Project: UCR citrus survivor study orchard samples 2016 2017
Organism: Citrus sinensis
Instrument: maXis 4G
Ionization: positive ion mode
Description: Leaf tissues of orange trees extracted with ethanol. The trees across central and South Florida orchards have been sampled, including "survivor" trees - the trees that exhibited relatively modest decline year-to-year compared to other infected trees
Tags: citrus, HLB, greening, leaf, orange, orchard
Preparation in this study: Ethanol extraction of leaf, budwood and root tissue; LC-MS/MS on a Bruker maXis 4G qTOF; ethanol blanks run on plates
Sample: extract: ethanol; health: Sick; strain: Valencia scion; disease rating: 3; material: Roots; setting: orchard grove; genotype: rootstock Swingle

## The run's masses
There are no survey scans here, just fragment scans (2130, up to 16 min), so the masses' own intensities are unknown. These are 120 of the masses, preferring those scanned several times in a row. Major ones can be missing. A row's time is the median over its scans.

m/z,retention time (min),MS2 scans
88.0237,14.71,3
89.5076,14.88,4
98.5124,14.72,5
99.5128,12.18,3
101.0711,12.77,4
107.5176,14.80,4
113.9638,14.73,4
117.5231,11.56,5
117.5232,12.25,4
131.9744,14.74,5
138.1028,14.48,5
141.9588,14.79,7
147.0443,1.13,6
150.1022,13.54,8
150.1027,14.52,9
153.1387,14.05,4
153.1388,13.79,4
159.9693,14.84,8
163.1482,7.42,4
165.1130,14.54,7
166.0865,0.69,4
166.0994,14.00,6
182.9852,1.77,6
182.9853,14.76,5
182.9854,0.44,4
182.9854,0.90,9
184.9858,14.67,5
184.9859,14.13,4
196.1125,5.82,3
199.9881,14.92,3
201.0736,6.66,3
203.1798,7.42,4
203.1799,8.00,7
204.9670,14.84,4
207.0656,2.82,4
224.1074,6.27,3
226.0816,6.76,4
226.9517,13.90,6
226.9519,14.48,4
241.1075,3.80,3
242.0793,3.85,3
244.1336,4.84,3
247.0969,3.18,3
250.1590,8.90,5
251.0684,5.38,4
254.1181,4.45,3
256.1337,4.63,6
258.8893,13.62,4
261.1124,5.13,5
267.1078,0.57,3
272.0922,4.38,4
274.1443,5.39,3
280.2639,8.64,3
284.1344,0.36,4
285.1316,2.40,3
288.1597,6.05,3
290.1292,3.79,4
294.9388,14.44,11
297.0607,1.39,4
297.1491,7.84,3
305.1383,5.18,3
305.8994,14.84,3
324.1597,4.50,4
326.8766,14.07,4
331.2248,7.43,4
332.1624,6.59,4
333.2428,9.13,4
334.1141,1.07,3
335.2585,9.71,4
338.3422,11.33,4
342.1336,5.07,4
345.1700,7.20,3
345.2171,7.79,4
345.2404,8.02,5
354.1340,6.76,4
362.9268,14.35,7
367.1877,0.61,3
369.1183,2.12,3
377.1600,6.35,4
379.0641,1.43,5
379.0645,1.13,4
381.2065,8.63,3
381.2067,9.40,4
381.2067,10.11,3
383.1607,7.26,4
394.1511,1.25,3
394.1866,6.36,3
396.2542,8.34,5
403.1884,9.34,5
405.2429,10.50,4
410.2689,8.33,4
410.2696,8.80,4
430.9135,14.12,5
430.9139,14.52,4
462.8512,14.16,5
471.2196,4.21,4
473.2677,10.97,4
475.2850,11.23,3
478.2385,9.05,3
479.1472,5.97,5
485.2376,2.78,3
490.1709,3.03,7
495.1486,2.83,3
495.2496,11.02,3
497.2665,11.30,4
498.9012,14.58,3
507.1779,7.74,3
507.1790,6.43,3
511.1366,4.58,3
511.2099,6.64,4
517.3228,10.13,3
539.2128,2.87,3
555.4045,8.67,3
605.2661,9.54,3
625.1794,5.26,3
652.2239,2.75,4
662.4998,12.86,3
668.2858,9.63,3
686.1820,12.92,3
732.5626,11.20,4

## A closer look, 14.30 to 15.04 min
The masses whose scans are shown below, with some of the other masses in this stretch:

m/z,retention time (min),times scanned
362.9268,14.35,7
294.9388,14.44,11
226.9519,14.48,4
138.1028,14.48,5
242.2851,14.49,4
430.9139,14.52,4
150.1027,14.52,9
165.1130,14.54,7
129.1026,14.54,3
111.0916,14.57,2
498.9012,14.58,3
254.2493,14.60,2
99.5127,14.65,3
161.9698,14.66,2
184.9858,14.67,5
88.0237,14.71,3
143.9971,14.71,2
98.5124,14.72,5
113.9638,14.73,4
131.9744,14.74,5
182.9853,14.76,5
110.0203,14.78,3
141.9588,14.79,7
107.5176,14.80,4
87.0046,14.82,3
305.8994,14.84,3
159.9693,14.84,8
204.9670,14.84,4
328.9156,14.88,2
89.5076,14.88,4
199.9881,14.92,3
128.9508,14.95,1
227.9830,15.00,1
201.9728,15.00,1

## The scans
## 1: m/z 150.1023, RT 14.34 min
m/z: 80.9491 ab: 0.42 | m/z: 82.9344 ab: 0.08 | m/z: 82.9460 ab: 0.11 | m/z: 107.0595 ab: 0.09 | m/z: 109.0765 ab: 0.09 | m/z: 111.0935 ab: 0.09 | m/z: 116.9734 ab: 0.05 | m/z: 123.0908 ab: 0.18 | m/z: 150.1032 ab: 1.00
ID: Tentative composition C8H12N3+. A better scan would help confirm this.

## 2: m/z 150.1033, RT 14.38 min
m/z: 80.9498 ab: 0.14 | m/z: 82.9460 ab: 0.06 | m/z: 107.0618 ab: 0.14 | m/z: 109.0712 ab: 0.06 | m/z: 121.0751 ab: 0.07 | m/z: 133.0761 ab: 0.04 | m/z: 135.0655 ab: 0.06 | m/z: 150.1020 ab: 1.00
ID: Tentative composition C8H12N3+. A better scan would help confirm this.

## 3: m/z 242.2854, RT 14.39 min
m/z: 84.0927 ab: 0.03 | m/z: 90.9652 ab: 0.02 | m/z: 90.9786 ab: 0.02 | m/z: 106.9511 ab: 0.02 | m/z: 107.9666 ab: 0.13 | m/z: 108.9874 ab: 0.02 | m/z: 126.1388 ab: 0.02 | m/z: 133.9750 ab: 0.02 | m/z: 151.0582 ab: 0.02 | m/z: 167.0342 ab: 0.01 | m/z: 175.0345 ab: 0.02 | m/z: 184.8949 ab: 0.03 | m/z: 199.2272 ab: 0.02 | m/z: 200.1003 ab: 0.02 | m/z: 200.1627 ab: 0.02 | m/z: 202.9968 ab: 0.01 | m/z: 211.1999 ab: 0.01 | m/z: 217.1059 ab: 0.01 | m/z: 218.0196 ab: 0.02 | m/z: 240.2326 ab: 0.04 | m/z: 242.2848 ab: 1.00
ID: Tentative composition C16H36N+. A better scan would help confirm this.

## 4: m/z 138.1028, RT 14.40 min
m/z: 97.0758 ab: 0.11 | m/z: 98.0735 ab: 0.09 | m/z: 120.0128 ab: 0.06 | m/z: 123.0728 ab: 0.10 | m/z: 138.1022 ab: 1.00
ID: Ion formula C7H12N3+; adduct and structure open.

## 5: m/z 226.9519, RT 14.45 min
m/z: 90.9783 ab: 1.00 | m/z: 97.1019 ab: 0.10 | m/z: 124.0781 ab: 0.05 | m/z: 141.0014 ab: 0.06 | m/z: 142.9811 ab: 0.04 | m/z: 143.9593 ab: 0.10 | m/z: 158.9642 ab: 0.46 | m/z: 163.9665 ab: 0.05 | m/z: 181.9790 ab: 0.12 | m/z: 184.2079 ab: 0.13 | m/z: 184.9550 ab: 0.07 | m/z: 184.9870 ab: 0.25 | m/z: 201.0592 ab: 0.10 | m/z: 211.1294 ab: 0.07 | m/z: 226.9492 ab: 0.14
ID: Reads as salt cluster ion. A better scan would help confirm this. Confidence 0.95.

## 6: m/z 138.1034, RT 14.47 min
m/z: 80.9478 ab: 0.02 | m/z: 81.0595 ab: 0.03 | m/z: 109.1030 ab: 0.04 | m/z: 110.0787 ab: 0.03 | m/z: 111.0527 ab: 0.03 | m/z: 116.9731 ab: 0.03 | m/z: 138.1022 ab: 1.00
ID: Tentative composition C7H12N3+. A better scan would help confirm this.

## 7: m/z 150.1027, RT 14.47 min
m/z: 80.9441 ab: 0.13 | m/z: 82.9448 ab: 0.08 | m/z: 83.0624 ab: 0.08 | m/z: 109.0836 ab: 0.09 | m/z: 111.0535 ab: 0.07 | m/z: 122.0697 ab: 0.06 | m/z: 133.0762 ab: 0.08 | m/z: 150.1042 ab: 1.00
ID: Tentative composition C8H12N3+. A better scan would help confirm this.

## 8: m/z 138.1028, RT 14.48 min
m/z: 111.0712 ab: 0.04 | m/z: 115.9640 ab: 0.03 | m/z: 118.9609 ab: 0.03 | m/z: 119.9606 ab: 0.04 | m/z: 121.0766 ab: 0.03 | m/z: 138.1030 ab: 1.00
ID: Tentative composition C7H12N3+.

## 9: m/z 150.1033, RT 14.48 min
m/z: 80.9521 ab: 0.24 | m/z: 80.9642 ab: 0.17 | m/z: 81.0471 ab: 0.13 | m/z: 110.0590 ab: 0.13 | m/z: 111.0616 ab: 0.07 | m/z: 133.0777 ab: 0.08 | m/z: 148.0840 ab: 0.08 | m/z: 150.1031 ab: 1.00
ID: Tentative composition C8H12N3+. A better scan would help confirm this.

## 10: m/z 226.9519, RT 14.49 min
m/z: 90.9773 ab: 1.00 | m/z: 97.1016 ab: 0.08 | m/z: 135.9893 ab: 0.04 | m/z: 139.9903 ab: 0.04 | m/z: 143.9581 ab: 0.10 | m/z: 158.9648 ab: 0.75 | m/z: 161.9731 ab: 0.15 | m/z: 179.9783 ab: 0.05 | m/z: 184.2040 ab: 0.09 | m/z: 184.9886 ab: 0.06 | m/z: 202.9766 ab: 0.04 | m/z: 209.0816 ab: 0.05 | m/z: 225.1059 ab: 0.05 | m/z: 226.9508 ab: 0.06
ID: Reads as salt cluster ion. Confidence 0.80.

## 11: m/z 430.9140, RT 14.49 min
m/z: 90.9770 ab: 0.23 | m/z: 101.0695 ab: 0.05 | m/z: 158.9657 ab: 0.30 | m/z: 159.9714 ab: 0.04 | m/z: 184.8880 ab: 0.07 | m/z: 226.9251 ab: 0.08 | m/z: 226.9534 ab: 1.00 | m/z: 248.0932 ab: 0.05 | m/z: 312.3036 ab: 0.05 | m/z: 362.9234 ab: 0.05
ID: Reads as salt cluster ion. Confidence 0.80.

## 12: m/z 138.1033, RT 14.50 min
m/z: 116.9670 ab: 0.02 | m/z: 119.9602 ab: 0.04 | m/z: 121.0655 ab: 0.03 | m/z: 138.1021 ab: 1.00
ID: Tentative composition C7H12N3+.

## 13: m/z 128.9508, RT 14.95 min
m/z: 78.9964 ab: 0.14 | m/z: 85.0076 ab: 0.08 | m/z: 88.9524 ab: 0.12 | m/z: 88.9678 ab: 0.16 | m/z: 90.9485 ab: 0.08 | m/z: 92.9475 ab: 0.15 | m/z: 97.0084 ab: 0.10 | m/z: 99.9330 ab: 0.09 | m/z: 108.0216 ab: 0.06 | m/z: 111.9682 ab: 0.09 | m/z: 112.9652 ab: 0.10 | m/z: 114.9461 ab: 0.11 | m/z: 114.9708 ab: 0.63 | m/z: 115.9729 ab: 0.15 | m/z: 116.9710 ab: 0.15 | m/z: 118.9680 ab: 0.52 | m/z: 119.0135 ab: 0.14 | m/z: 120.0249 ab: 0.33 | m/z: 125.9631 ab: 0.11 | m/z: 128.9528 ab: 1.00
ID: Reads as inorganic or metal-containing ion. A better scan would help confirm this. Confidence 0.78.

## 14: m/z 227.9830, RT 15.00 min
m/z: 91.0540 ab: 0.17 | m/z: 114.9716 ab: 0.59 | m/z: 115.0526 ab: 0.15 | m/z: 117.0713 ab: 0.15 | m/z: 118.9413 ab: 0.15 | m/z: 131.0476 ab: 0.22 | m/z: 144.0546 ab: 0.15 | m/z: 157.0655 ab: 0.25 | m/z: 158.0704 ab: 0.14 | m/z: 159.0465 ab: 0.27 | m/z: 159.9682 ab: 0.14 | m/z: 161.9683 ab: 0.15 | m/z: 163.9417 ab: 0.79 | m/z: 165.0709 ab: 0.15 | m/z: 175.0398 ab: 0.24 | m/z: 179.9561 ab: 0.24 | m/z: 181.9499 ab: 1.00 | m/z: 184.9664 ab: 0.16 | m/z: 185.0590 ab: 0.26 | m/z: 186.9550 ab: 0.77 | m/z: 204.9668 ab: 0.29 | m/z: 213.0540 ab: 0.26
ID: Reads as inorganic or metal-containing ion. A better scan would help confirm this. Confidence 0.78.

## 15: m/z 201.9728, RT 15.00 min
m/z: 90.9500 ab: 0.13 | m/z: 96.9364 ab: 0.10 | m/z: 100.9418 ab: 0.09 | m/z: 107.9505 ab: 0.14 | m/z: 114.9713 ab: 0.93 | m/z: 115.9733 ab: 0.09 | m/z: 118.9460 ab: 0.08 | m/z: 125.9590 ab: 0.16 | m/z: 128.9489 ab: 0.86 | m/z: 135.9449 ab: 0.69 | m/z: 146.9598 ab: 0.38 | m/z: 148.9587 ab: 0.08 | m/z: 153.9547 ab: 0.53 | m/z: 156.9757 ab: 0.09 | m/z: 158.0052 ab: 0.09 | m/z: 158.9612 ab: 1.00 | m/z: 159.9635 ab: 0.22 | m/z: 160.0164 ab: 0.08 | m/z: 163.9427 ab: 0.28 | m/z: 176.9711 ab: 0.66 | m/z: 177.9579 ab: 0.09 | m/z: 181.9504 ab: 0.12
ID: Reads as inorganic or metal-containing ion. Confidence 0.80.

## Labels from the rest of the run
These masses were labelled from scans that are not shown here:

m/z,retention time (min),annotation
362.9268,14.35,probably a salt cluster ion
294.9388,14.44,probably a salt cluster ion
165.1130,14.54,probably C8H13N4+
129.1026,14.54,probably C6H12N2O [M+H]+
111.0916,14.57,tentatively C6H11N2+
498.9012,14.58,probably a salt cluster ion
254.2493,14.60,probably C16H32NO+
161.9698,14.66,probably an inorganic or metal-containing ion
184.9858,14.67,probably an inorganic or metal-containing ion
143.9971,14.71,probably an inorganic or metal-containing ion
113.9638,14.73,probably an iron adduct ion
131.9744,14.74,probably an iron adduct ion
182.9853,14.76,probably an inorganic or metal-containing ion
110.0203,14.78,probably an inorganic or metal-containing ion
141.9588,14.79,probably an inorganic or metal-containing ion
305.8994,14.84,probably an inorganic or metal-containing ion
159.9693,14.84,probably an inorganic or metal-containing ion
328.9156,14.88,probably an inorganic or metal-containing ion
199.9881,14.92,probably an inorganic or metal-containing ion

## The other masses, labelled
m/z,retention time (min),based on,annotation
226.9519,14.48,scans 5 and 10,probably a salt cluster ion
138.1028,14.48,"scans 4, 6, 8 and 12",probably C7H12N3+
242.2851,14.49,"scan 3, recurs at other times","tentatively C16H36N+ (perhaps background, or a peak's tail)"
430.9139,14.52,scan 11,probably a salt cluster ion
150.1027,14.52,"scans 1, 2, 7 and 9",tentatively C8H12N3+
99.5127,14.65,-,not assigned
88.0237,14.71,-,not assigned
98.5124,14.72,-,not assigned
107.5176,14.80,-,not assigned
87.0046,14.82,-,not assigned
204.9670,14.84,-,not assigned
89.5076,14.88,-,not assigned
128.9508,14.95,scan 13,probably an inorganic or metal-containing ion
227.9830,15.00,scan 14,probably an inorganic or metal-containing ion
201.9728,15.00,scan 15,probably an inorganic or metal-containing ion